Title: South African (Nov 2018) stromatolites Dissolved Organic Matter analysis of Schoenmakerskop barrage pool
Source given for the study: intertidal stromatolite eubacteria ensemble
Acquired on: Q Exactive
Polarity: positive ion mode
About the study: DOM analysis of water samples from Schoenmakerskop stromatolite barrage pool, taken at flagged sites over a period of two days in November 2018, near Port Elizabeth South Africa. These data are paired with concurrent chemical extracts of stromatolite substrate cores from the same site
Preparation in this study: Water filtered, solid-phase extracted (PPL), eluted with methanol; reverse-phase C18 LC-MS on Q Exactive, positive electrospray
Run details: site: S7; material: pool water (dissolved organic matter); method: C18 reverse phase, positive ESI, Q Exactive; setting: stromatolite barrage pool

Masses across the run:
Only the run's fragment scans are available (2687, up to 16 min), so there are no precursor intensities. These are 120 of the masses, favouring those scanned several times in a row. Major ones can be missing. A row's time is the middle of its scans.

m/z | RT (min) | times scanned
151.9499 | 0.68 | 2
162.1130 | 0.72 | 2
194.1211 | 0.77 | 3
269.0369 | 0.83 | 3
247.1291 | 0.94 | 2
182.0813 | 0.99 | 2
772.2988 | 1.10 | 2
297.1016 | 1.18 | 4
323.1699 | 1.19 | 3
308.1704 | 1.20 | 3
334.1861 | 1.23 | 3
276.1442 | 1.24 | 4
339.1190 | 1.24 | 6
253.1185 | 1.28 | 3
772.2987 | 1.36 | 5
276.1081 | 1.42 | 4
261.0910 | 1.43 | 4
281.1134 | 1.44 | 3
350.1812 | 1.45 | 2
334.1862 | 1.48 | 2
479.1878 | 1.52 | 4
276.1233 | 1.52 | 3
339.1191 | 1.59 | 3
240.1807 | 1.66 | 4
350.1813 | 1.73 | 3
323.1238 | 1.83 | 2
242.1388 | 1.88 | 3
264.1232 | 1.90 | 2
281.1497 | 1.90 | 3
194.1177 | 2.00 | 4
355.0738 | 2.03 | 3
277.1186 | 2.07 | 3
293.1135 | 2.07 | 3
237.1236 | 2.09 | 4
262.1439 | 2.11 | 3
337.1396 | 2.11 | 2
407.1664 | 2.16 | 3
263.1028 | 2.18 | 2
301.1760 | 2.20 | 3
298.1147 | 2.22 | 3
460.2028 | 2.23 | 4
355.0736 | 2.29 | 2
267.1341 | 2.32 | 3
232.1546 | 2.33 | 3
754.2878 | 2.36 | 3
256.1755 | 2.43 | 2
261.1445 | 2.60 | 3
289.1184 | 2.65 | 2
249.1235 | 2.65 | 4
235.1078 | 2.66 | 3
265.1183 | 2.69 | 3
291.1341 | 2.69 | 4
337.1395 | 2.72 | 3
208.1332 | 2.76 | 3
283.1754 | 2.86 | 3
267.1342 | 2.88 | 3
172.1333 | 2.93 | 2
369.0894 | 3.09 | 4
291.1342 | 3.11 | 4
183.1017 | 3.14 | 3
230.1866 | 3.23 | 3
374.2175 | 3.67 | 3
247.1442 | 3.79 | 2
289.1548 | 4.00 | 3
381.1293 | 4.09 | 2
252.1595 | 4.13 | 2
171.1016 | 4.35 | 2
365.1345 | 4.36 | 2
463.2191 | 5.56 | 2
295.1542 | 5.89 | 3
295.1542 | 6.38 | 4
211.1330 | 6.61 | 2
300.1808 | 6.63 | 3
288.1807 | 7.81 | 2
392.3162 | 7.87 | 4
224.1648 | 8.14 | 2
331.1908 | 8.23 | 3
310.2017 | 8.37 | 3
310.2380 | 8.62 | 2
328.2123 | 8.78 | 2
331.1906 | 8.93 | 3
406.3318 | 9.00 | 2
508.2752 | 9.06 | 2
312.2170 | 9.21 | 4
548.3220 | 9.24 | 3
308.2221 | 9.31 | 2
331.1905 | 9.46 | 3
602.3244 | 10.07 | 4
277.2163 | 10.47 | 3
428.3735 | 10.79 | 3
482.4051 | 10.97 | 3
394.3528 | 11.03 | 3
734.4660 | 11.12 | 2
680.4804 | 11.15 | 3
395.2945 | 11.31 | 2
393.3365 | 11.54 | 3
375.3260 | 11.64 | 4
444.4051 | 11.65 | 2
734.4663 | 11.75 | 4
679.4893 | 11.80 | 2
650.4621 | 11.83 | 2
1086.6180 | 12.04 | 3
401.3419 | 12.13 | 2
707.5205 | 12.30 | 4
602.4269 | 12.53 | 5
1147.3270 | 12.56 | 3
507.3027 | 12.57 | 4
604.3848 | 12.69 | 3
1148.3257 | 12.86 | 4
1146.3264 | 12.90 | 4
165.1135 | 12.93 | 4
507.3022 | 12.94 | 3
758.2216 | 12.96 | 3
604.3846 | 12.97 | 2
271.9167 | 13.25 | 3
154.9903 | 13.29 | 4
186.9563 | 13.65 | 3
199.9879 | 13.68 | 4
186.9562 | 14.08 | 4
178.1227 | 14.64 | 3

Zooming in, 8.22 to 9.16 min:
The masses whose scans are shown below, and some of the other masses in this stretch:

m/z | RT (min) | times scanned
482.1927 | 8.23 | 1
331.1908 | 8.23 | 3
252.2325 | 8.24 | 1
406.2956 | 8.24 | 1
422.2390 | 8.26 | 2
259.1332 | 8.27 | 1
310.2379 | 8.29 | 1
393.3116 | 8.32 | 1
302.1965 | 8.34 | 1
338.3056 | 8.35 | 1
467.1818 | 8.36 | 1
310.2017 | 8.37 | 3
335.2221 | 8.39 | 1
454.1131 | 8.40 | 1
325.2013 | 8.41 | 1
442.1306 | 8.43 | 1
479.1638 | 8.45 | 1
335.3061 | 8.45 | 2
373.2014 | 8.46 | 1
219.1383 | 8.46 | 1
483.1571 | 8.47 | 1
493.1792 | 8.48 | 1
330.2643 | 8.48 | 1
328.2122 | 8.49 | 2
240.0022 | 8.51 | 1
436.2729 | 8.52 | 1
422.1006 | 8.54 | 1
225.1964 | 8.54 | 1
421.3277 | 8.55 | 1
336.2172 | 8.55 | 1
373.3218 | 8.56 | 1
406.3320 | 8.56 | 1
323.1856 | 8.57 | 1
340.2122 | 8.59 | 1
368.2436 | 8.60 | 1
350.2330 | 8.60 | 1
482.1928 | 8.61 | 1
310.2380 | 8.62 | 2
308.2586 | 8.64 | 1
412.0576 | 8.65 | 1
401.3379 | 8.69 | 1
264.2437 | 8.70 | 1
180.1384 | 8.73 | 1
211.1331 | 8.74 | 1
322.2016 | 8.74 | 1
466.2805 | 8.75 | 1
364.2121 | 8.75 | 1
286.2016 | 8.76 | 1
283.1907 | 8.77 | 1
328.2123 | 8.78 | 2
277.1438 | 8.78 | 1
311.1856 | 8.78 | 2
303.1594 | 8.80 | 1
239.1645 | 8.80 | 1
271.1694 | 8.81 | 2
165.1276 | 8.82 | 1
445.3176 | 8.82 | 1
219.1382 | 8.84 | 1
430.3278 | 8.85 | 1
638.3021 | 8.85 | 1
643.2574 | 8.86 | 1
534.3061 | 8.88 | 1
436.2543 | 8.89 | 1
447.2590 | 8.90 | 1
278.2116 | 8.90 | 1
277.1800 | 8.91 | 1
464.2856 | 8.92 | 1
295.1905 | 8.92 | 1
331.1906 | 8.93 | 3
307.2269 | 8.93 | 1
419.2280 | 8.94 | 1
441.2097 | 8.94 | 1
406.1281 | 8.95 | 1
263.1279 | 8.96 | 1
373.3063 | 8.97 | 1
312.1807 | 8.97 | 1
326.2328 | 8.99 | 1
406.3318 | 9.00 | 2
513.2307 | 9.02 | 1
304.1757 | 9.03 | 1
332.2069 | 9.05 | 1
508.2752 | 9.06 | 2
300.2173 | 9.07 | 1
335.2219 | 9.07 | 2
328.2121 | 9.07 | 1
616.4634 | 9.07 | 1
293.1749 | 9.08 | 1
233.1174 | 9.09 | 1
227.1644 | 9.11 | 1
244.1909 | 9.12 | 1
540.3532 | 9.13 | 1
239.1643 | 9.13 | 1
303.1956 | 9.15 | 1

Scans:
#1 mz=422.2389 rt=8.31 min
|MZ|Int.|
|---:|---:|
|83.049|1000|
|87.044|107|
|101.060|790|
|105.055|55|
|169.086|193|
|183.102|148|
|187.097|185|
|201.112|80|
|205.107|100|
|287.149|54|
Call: C19H36NO9+; most likely C19H32O9 as [M+NH4]+. No structure assigned.
Peaks:
83.049: C5H7O+
87.044: C4H7O2+
101.060: C5H9O2+
105.055: C4H9O3+
169.086: C9H13O3+
183.102: C10H15O3+
187.097: C9H15O4+
201.112: C10H17O4+
205.107: C9H17O5+
287.149: C14H23O6+

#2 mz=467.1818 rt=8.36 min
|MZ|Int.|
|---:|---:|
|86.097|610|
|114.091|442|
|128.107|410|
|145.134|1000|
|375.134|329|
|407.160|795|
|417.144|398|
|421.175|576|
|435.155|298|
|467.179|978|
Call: Best formula C25H26N2O7 as [M+H]+; not identified further.
Peaks:
86.097: C5H12N+
114.091: C6H12NO+
128.107: C7H14NO+
145.134: C7H17N2O+
375.134: C22H19N2O4+
407.160: C23H23N2O5+
417.144: C24H21N2O5+
421.175: C24H25N2O5+
435.155: C24H23N2O6+
467.179: precursor

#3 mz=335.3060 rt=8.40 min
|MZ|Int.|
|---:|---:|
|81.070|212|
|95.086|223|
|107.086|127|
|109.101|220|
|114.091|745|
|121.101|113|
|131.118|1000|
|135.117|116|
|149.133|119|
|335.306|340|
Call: C21H39N2O+; most likely C21H38N2O as [M+H]+. No structure assigned. Likely class: Prenol lipids.
Peaks:
81.070: C6H9+
95.086: C7H11+
107.086: C8H11+
109.101: C8H13+
114.091: C6H12NO+
131.118: C6H15N2O+
135.117: C10H15+
149.133: C11H17+
335.306: precursor

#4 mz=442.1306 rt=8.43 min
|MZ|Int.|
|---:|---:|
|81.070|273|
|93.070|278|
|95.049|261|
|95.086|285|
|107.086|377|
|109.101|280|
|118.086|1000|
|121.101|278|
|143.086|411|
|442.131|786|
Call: Ranked ion formulas (unconfirmed): C14H24N3O13+ 0.74. If right, neutral C14H23N3O13, [M+H]+. Assuming C14H24N3O13+: peaks explained: 143.086 C11H11+, 118.086 C5H12NO2+, 109.101 C8H13+, 107.086 C8H11+, 95.086 C7H11+, 95.049 C6H7O+, 93.070 C7H9+, 81.070 C6H9+.

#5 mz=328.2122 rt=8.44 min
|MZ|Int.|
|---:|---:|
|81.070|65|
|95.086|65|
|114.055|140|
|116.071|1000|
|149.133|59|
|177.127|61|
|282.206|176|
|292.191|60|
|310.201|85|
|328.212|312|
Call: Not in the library, but it fragments like 3-hydroxyundecanoyl proline (CCCCCCCCC(O)CC(=O)N1CCCC1C(=O)O) offset by +27.9949 = +CO. So [M+H]+ of C17H29NO5. The scaffold is a hypothesis.
Peaks:
81.070: C6H9+
95.086: C7H11+
114.055: C5H8NO2+
116.071: C5H10NO2+
149.133: C11H17+
177.127: C12H17O+
282.206: C16H28NO3+
310.201: C17H28NO4+
328.212: precursor

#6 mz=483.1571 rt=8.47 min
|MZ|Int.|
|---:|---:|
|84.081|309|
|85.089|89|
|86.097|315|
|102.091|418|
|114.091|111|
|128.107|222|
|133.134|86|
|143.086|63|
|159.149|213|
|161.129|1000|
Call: Ranked ion formulas (unconfirmed): C16H27N4O13+ 0.36. By mass alone: 161.129 C7H17N2O2+, 159.149 C8H19N2O+, 143.086 C11H11+, 133.134 C6H17N2O+, 128.107 C7H14NO+, 114.091 C6H12NO+, 102.091 C5H12NO+, 86.097 C5H12N+, 84.081 C5H10N+.

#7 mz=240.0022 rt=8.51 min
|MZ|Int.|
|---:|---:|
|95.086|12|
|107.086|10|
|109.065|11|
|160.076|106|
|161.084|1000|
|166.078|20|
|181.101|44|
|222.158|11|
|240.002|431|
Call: Tentative composition C10H11BrNO+.
Peaks:
160.076: C10H10NO+
161.084: C10H11NO+•
240.002: precursor
Candidates for C10H10BrNO [M+H]+, with the chance of each:
1-(4-bromophenyl)pyrrolidin-2-one, O=C1CCCN1c1ccc(Br)cc1, p=0.13
1-(2-bromophenyl)pyrrolidin-2-one, O=C1CCCN1c1ccccc1Br, p=0.04
something else, p=0.83

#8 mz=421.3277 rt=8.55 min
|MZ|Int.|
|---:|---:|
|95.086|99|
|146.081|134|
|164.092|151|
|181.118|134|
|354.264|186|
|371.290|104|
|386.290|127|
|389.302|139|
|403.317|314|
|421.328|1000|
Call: C21H45N2O6+; most likely C21H44N2O6 as [M+H]+. No structure assigned.
Peaks:
95.086: C7H11+
146.081: C6H12NO3+
164.092: C6H14NO4+
181.118: C6H17N2O4+
354.264: C20H36NO4+
371.290: C20H39N2O4+
386.290: C21H40NO5+
389.302: C20H41N2O5+
403.317: C21H43N2O5+
421.328: precursor

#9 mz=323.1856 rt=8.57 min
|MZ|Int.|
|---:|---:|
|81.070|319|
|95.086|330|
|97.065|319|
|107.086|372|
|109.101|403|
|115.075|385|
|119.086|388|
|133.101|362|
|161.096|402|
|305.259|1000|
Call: Tentative composition C18H27O5+.
Peaks:
81.070: C6H9+
95.086: C7H11+
97.065: C6H9O+
107.086: C8H11+
109.101: C8H13+
115.075: C6H11O2+
119.086: C9H11+
161.096: C11H13O+

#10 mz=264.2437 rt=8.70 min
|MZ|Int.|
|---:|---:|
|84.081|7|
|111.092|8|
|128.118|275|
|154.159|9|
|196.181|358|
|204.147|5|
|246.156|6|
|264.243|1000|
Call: C16H30N3+; most likely C16H29N3 as [M+H]+. No structure assigned.
Peaks:
128.118: C6H14N3+
196.181: C11H22N3+
264.243: precursor
Candidates for C16H29N3 [M+H]+, with the chance of each:
1,2,3-tris(3-methylbut-2-enyl)guanidine, CC(C)=CCN=C(NCC=C(C)C)NCC=C(C)C, p=0.21
CC(C)=CCNC(=N)N(CC=C(C)C)CC=C(C)C (in silico), p=0.13
something else, p=0.66

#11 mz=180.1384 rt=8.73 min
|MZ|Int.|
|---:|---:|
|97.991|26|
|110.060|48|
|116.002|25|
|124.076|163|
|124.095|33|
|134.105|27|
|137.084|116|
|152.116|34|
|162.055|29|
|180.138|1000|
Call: Ion formula C11H18NO+; adduct and structure open.
Peaks:
110.060: C6H8NO+
124.076: C7H10NO+
137.084: C8H11NO+•
180.138: precursor

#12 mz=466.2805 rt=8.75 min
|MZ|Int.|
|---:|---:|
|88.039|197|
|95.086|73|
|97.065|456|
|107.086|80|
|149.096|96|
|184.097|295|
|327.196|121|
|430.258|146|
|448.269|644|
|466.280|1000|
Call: Ion formula C25H40NO7+; adduct and structure open.
Peaks:
88.039: C3H6NO2+
95.086: C7H11+
97.065: C6H9O+
107.086: C8H11+
149.096: C10H13O+
184.097: C9H14NO3+
430.258: C25H36NO5+
448.269: C25H38NO6+
466.280: precursor

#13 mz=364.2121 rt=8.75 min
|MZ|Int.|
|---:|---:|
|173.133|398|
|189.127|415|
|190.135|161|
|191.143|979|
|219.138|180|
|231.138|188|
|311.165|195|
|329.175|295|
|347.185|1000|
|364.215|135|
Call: C20H30NO5+; most likely C20H26O5 as [M+NH4]+. No structure assigned.
Peaks:
173.133: C13H17+
189.127: C13H17O+
190.135: C13H18O+•
191.143: C13H19O+
219.138: C14H19O2+
231.138: C15H19O2+
311.165: C20H23O3+
329.175: C20H25O4+
347.185: C20H27O5+
364.215: precursor

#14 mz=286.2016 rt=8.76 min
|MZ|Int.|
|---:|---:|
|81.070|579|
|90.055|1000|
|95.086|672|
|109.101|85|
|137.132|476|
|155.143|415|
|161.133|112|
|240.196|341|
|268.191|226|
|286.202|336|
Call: Ion formula C15H28NO4+; adduct and structure open. Likely class: Carboxylic acids and derivatives.
Peaks:
81.070: C6H9+
90.055: C3H8NO2+
95.086: C7H11+
109.101: C8H13+
137.132: C10H17+
155.143: C10H19O+
161.133: C12H17+
240.196: C14H26NO2+
268.191: C15H26NO3+
286.202: precursor

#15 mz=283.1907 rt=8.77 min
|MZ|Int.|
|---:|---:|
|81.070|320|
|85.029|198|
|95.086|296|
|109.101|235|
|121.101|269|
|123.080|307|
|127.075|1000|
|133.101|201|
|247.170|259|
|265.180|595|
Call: C16H27O4+; most likely C16H26O4 as [M+H]+. No structure assigned.
Peaks:
81.070: C6H9+
85.029: C4H5O2+
95.086: C7H11+
109.101: C8H13+
127.075: C7H11O2+
247.170: C16H23O2+
265.180: C16H25O3+

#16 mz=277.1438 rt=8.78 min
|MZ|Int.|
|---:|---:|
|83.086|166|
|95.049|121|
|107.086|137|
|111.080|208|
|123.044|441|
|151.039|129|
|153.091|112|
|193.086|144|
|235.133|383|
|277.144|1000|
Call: Ion formula C16H21O4+; adduct and structure open.
Peaks:
83.086: C6H11+
95.049: C6H7O+
107.086: C8H11+
111.080: C7H11O+
123.044: C7H7O2+
151.039: C8H7O3+
153.091: C9H13O2+
193.086: C11H13O3+
235.133: C14H19O3+
277.144: precursor

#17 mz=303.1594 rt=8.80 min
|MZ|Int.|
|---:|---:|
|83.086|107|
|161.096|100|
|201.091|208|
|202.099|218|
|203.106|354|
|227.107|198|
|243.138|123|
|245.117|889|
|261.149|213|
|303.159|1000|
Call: Ion formula C18H23O4+; adduct and structure open.
Peaks:
83.086: C6H11+
161.096: C11H13O+
201.091: C13H13O2+
202.099: C13H14O2+•
203.106: C13H15O2+
227.107: C15H15O2+
243.138: C16H19O2+
245.117: C15H17O3+
261.149: C16H21O3+
303.159: precursor

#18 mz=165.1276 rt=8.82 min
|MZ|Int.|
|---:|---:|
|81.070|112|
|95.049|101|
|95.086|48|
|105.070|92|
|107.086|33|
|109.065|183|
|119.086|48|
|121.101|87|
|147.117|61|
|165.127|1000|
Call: Ion formula C11H17O+; adduct and structure open.
Peaks:
81.070: C6H9+
95.049: C6H7O+
95.086: C7H11+
105.070: C8H9+
107.086: C8H11+
109.065: C7H9O+
119.086: C9H11+
147.117: C11H15+
165.127: precursor

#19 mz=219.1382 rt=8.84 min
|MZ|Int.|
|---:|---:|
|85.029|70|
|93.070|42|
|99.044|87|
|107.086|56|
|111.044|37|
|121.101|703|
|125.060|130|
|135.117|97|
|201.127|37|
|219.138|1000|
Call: Ion formula C14H19O2+; adduct and structure open. Possibly formed in the source.
Peaks:
85.029: C4H5O2+
93.070: C7H9+
99.044: C5H7O2+
107.086: C8H11+
111.044: C6H7O2+
125.060: C7H9O2+
135.117: C10H15+
201.127: C14H17O+
219.138: precursor

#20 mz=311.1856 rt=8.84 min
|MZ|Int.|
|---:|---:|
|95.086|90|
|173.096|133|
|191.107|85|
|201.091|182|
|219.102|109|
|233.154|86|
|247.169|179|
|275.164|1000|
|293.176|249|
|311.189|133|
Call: Ion formula C17H27O5+; adduct and structure open.
Peaks:
95.086: C7H11+
191.107: C12H15O2+
233.154: C15H21O2+
247.169: C16H23O2+
275.164: C17H23O3+
293.176: C17H25O4+

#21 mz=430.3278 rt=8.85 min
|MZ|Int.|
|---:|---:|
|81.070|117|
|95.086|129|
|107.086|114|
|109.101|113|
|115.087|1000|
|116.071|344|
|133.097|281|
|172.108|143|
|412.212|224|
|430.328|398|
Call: C22H44N3O5+; most likely C22H43N3O5 as [M+H]+. No structure assigned.
Peaks:
81.070: C6H9+
95.086: C7H11+
107.086: C8H11+
109.101: C8H13+
115.087: C5H11N2O+
116.071: C5H10NO2+
172.108: C7H14N3O2+
430.328: precursor
Candidates for C22H43N3O5 [M+H]+, with the chance of each:
CCCCCCCCCCCCC(O)CC(=O)NCC(=O)NC(CCCN)C(=O)O (in silico), p=0.12
something else, p=0.88

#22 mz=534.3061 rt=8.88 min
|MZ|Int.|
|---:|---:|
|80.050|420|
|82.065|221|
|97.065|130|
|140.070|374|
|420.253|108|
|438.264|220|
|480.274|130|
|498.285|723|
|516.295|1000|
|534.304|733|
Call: C29H44NO8+; most likely C29H43NO8 as [M+H]+. No structure assigned.
Peaks:
80.050: C5H6N+
82.065: C5H8N+
97.065: C6H9O+
140.070: C7H10NO2+
420.253: C27H34NO3+
438.264: C27H36NO4+
480.274: C29H38NO5+
498.285: C29H40NO6+
516.295: C29H42NO7+
534.304: precursor

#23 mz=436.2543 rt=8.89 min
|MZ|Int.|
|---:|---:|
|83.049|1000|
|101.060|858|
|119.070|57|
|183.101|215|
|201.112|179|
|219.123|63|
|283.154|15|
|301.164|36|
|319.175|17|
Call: C20H38NO9+; most likely C20H34O9 as [M+NH4]+. No structure assigned.
Peaks:
83.049: C5H7O+
101.060: C5H9O2+
119.070: C5H11O3+
183.101: C10H15O3+
201.112: C10H17O4+
219.123: C10H19O5+

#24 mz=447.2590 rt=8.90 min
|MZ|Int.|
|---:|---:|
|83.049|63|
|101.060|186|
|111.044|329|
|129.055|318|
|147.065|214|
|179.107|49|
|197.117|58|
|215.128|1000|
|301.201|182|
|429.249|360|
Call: C22H39O9+; most likely C22H38O9 as [M+H]+. No structure assigned.
Peaks:
83.049: C5H7O+
101.060: C5H9O2+
111.044: C6H7O2+
129.055: C6H9O3+
147.065: C6H11O4+
179.107: C11H15O2+
197.117: C11H17O3+
215.128: C11H19O4+
301.201: C16H29O5+
429.249: C22H37O8+
Candidates for C22H38O9 [M+H]+, with the chance of each:
CC(C)(COCC(C)(C)COC(=O)CCCCC(=O)O)COC(=O)CCCCC(=O)O (in silico), p=0.14
CC(C)(CCOC(=O)CCCCC(=O)O)OCCC(C)(C)OC(=O)CCCCC(=O)O, p=0.05
something else, p=0.81

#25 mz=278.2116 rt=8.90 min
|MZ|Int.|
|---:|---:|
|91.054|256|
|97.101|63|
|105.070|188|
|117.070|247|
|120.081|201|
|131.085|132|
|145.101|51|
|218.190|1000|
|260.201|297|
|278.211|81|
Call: C17H28NO2+; most likely C17H27NO2 as [M+H]+. No structure assigned.
Peaks:
91.054: C7H7+
97.101: C7H13+
105.070: C8H9+
117.070: C9H9+
120.081: C8H10N+
131.085: C10H11+
218.190: C15H24N+
260.201: C17H26NO+
278.211: precursor
Candidates for C17H27NO2 [M+H]+, with the chance of each:
CCCCCCC(O)C(Cc1ccccc1)NC(C)=O (in silico), p=0.12
something else, p=0.88

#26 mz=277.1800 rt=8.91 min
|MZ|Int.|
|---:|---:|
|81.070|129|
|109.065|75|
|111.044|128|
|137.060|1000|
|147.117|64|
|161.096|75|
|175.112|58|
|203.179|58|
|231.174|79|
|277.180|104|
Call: Ion formula C17H25O3+; adduct and structure open.
Peaks:
81.070: C6H9+
109.065: C7H9O+
111.044: C6H7O2+
137.060: C8H9O2+
147.117: C11H15+
161.096: C11H13O+
175.112: C12H15O+
203.179: C15H23+
231.174: C16H23O+
277.180: precursor

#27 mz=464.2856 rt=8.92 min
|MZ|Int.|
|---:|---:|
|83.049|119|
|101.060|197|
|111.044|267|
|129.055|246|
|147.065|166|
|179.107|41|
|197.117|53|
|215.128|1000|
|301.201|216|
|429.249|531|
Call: Elutes with scan 24, and the two masses fit one molecule, C22H38O9, as [M+H]+ there and [M+NH4]+ here. So this ion is probably C22H42NO9+.
Peaks:
83.049: C5H7O+
101.060: C5H9O2+
111.044: C6H7O2+
129.055: C6H9O3+
147.065: C6H11O4+
179.107: C11H15O2+
197.117: C11H17O3+
215.128: C11H19O4+
301.201: C16H29O5+
429.249: C22H37O8+

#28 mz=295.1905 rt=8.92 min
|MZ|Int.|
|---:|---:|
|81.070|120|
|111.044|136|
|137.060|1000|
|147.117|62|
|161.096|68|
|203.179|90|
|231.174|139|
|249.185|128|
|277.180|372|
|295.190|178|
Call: C17H27O4+; most likely C17H26O4 as [M+H]+. No structure assigned.
Peaks:
81.070: C6H9+
111.044: C6H7O2+
137.060: C8H9O2+
147.117: C11H15+
161.096: C11H13O+
203.179: C15H23+
231.174: C16H23O+
249.185: C16H25O2+
277.180: C17H25O3+
295.190: precursor

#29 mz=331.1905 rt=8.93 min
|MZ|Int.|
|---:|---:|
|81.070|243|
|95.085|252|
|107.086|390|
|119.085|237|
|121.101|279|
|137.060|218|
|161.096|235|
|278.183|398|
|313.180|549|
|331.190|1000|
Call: Ion formula C20H27O4+; adduct and structure open.
Peaks:
81.070: C6H9+
95.085: C7H11+
107.086: C8H11+
119.085: C9H11+
137.060: C8H9O2+
161.096: C11H13O+
313.180: C20H25O3+
331.190: precursor

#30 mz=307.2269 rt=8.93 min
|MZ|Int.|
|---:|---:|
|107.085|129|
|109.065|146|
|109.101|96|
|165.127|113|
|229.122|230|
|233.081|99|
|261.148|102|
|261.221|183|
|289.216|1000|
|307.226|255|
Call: Ion formula C19H31O3+; adduct and structure open.
Peaks:
107.085: C8H11+
109.065: C7H9O+
109.101: C8H13+
165.127: C11H17O+
261.221: C18H29O+
289.216: C19H29O2+
307.226: precursor

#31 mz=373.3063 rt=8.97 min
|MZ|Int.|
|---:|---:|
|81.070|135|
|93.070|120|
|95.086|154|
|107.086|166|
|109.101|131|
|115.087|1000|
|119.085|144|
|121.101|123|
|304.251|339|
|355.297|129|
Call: Tentative composition C20H41N2O4+.
Peaks:
81.070: C6H9+
93.070: C7H9+
95.086: C7H11+
107.086: C8H11+
109.101: C8H13+
115.087: C5H11N2O+
119.085: C9H11+
304.251: C19H32N2O+•

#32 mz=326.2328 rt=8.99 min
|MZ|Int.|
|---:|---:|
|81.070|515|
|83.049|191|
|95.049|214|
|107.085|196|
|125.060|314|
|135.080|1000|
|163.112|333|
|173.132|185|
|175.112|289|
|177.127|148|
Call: Ion formula C18H32NO4+; adduct and structure open.
Peaks:
81.070: C6H9+
83.049: C5H7O+
95.049: C6H7O+
107.085: C8H11+
125.060: C7H9O2+
163.112: C11H15O+
173.132: C13H17+
175.112: C12H15O+
177.127: C12H17O+

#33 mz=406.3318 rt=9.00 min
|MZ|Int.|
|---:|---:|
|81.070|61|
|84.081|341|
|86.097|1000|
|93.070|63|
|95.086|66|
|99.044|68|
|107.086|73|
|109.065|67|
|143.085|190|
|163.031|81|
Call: Tentative composition C25H44NO3+.
Peaks:
81.070: C6H9+
84.081: C5H10N+
86.097: C5H12N+
93.070: C7H9+
95.086: C7H11+
99.044: C5H7O2+
107.086: C8H11+
109.065: C7H9O+
143.085: C11H11+

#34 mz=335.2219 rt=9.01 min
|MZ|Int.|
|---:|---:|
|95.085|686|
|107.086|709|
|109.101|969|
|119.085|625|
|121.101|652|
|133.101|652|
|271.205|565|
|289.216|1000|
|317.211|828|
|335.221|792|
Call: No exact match. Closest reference: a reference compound, CC1CCC2(CO)C(C(=O)O)=CCCC2C1(C)CCC(CO)CCO ([M+H-2H2O]+ 319.2268), shifted by +15.9949 (+O). That gives C20H31O4+. The link is tentative.
Peaks:
95.085: C7H11+
107.086: C8H11+
109.101: C8H13+
119.085: C9H11+
271.205: C19H27O+
289.216: C19H29O2+
317.211: C20H29O3+
335.221: precursor

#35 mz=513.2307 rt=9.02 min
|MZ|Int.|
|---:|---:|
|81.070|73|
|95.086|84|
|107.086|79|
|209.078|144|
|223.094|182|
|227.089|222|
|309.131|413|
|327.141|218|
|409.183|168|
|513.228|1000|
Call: C23H38NaO11+; most likely C23H38O11 as [M+Na]+. No structure assigned. Likely class: Carboxylic acids and derivatives. Another ion of the same compound would help confirm this.
Peaks:
81.070: C6H9+
95.086: C7H11+
107.086: C8H11+
209.078: C9H14NaO4+
223.094: C10H16NaO4+
227.089: C9H16NaO5+
309.131: C14H22NaO6+
327.141: C14H24NaO7+
409.183: C19H30NaO8+
513.228: precursor

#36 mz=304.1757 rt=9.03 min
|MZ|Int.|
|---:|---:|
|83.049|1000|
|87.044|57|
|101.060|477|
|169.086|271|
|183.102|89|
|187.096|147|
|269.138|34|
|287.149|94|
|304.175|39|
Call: Ion formula C14H26NO6+; adduct and structure open.
Peaks:
83.049: C5H7O+
87.044: C4H7O2+
101.060: C5H9O2+
169.086: C9H13O3+
183.102: C10H15O3+
187.096: C9H15O4+
287.149: C14H23O6+
304.175: precursor

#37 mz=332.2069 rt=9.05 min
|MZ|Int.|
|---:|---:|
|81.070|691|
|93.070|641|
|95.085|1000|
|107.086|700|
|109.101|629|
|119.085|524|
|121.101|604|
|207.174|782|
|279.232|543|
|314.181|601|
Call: Tentative composition C16H30NO6+.
Peaks:
81.070: C6H9+
93.070: C7H9+
95.085: C7H11+
107.086: C8H11+
109.101: C8H13+
119.085: C9H11+
207.174: C14H23O+

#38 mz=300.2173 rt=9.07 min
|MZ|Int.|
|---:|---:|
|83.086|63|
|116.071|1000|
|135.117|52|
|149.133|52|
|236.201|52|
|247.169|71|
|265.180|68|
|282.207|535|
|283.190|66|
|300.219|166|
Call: C16H30NO4+; most likely C16H29NO4 as [M+H]+. No structure assigned. Likely class: Carboxylic acids and derivatives.
Peaks:
83.086: C6H11+
116.071: C5H10NO2+
135.117: C10H15+
149.133: C11H17+
236.201: C15H26NO+
247.169: C16H23O2+
265.180: C16H25O3+
282.207: C16H28NO3+
283.190: C16H27O4+
300.219: precursor
Candidates for C16H29NO4 [M+H]+, with the chance of each:
3-hydroxyundecanoyl proline, CCCCCCCCC(O)CC(=O)N1CCCC1C(=O)O (in silico), p=0.09
something else, p=0.91

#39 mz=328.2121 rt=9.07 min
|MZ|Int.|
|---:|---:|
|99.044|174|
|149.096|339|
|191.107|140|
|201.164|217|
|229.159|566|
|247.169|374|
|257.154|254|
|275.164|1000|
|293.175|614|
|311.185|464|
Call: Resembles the [M+NH4]+ spectrum of Isolactarorufin (CC1(C)CC2C(C1)C(C)(O)C13CC1(COC3=O)C2O, m/z 284.1856); the precursor differs by +C2H4O. So [M+NH4]+ of C17H26O5. The formula is firmer than the structure.
Peaks:
99.044: C5H7O2+
149.096: C10H13O+
229.159: C16H21O+
247.169: C16H23O2+
257.154: C17H21O2+
275.164: C17H23O3+
293.175: C17H25O4+
311.185: C17H27O5+

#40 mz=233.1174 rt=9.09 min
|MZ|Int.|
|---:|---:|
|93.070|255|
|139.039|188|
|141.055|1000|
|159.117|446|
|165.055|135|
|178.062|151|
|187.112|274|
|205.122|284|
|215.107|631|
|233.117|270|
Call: Ion formula C14H17O3+; adduct and structure open.
Peaks:
93.070: C7H9+
139.039: C7H7O3+
141.055: C7H9O3+
159.117: C12H15+
165.055: C9H9O3+
178.062: C10H10O3+•
187.112: C13H15O+
205.122: C13H17O2+
215.107: C14H15O2+
233.117: precursor

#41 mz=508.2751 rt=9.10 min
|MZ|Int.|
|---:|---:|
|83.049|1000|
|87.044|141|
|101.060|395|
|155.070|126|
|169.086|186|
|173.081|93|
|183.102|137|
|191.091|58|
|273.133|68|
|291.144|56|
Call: Elutes with scan 35, and the two masses fit one molecule, C23H38O11, as [M+Na]+ there and [M+NH4]+ here. That would make the ion C23H42NO11+.
Peaks:
83.049: C5H7O+
87.044: C4H7O2+
101.060: C5H9O2+
155.070: C8H11O3+
169.086: C9H13O3+
173.081: C8H13O4+
183.102: C10H15O3+
191.091: C8H15O5+
273.133: C13H21O6+
291.144: C13H23O7+

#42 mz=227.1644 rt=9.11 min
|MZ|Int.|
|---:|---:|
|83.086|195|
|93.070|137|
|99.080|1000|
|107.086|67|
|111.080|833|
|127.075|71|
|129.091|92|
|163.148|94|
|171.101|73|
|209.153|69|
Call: Ion formula C13H23O3+; adduct and structure open.
Peaks:
83.086: C6H11+
93.070: C7H9+
99.080: C6H11O+
107.086: C8H11+
111.080: C7H11O+
127.075: C7H11O2+
129.091: C7H13O2+
163.148: C12H19+
171.101: C9H15O3+
209.153: C13H21O2+

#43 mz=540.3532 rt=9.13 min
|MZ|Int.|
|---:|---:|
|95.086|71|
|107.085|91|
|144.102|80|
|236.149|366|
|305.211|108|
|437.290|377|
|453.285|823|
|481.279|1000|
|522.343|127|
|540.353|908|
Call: Tentative composition C29H50NO8+.
Peaks:
95.086: C7H11+
107.085: C8H11+
144.102: C7H14NO2+
236.149: C10H22NO5+
305.211: C19H29O3+
437.290: C25H41O6+
453.285: C25H41O7+
481.279: C26H41O8+
522.343: C29H48NO7+
540.353: precursor

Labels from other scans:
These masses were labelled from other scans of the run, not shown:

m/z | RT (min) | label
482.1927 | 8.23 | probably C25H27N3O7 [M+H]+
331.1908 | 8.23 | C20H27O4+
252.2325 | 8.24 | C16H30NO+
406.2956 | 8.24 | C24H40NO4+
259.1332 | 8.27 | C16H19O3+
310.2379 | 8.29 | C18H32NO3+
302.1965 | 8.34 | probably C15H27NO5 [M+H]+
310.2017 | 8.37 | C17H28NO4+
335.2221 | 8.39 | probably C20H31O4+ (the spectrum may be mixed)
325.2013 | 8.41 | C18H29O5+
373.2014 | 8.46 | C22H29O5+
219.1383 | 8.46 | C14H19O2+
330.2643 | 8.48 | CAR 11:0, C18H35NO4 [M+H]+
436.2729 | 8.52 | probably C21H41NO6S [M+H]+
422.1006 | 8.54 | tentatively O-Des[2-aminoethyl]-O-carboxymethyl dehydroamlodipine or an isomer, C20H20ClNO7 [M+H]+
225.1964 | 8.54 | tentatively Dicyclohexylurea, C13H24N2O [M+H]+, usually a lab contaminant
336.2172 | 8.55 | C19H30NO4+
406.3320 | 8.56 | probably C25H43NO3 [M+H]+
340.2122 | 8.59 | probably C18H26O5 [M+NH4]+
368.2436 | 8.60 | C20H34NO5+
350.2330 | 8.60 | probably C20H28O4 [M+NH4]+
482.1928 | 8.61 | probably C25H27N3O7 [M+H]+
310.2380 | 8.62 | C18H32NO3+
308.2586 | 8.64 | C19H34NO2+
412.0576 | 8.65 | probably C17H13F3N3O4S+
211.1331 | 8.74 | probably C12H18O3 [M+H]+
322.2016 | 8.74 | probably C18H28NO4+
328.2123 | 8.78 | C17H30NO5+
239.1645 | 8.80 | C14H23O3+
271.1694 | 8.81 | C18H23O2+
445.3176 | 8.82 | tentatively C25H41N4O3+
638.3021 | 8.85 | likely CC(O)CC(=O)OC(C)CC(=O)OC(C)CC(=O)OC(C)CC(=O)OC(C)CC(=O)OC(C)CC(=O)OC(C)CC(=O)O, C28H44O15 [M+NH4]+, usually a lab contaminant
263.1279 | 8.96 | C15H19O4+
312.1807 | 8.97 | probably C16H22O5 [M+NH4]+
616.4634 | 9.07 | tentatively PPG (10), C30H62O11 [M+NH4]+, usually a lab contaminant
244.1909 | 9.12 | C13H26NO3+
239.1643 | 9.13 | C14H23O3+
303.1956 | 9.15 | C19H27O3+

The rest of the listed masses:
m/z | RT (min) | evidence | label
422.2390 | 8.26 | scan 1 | probably C19H32O9 [M+NH4]+
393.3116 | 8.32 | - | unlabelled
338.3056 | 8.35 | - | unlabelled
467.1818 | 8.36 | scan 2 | probably C25H26N2O7 [M+H]+
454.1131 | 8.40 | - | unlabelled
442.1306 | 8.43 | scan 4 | unlabelled
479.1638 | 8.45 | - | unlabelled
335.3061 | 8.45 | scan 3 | probably C21H38N2O [M+H]+
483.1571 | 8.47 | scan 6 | unlabelled
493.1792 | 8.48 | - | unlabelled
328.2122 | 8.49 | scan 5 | probably C17H29NO5 [M+H]+
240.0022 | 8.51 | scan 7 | tentatively C10H11BrNO+
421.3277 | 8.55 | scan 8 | probably C21H44N2O6 [M+H]+
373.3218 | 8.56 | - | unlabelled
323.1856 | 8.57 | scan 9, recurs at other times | tentatively C18H27O5+ (perhaps background, or a peak's tail)
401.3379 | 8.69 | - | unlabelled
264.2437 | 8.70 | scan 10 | probably C16H29N3 [M+H]+
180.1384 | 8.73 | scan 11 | C11H18NO+
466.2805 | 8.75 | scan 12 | C25H40NO7+
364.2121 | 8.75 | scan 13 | probably C20H26O5 [M+NH4]+
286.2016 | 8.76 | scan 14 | C15H28NO4+
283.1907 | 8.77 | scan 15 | probably C16H26O4 [M+H]+
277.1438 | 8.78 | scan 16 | C16H21O4+
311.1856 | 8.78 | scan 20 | C17H27O5+
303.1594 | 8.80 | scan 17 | C18H23O4+
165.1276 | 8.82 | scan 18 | C11H17O+
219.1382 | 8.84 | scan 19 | C14H19O2+
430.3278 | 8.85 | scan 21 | probably C22H43N3O5 [M+H]+
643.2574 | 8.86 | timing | probably [M+Na]+ of the molecule that gives 638.3021 (C28H44O15), usually a lab contaminant
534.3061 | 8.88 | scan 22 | probably C29H43NO8 [M+H]+
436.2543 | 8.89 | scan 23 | probably C20H34O9 [M+NH4]+
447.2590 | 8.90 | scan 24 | probably C22H38O9 [M+H]+
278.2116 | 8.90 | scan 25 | probably C17H27NO2 [M+H]+
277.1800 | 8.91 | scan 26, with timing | probably [M+H-H2O]+ of the molecule that gives 295.1905 (C17H26O4)
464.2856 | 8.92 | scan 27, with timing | probably [M+NH4]+ of the molecule that gives 447.2590 (C22H38O9)
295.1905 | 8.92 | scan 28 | probably C17H26O4 [M+H]+
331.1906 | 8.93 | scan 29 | C20H27O4+
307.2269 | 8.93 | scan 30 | C19H31O3+
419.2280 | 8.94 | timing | probably [M+H]+ of the molecule that gives 436.2543 (C20H34O9)
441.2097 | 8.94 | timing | probably [M+Na]+ of the molecule that gives 436.2543 (C20H34O9)
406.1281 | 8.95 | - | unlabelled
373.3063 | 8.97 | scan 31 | tentatively C20H41N2O4+
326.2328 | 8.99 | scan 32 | C18H32NO4+
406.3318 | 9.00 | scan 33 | tentatively C25H44NO3+
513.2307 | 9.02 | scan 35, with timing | probably [M+Na]+ of the molecule that gives 508.2752 (C23H38O11)
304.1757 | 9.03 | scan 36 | C14H26NO6+
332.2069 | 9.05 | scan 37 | tentatively C16H30NO6+
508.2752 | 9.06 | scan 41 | probably C23H38O11 [M+NH4]+
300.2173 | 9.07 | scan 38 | probably C16H29NO4 [M+H]+
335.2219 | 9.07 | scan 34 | C20H31O4+
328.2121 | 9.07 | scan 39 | probably C17H26O5 [M+NH4]+
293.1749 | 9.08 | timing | probably [M+H-H2O]+ of the molecule that gives 328.2121 (C17H26O5)
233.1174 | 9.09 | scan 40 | C14H17O3+
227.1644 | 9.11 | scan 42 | C13H23O3+
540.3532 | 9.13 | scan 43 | tentatively C29H50NO8+

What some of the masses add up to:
- At 8.85 min, 2 masses probably come from one molecule, likely CC(O)CC(=O)OC(C)CC(=O)OC(C)CC(=O)OC(C)CC(=O)OC(C)CC(=O)OC(C)CC(=O)OC(C)CC(=O)O (C28H44O15), usually a lab contaminant: 638.3021 [M+NH4]+ and 643.2574 [M+Na]+.
- At 8.89 min, 3 masses probably come from one molecule, C20H34O9: 436.2543 [M+NH4]+, 419.2280 [M+H]+ and 441.2097 [M+Na]+.
- At 8.90 min, 2 masses probably come from one molecule, C22H38O9: 447.2590 [M+H]+ and 464.2856 [M+NH4]+.
- At 8.92 min, 2 masses probably come from one molecule, C17H26O4: 295.1905 [M+H]+ and 277.1800 [M+H-H2O]+.
- At 9.06 min, 2 masses probably come from one molecule, C23H38O11: 508.2752 [M+NH4]+ and 513.2307 [M+Na]+.
- At 9.07 min, 2 masses probably come from one molecule, C17H26O5: 328.2121 [M+NH4]+ and 293.1749 [M+H-H2O]+.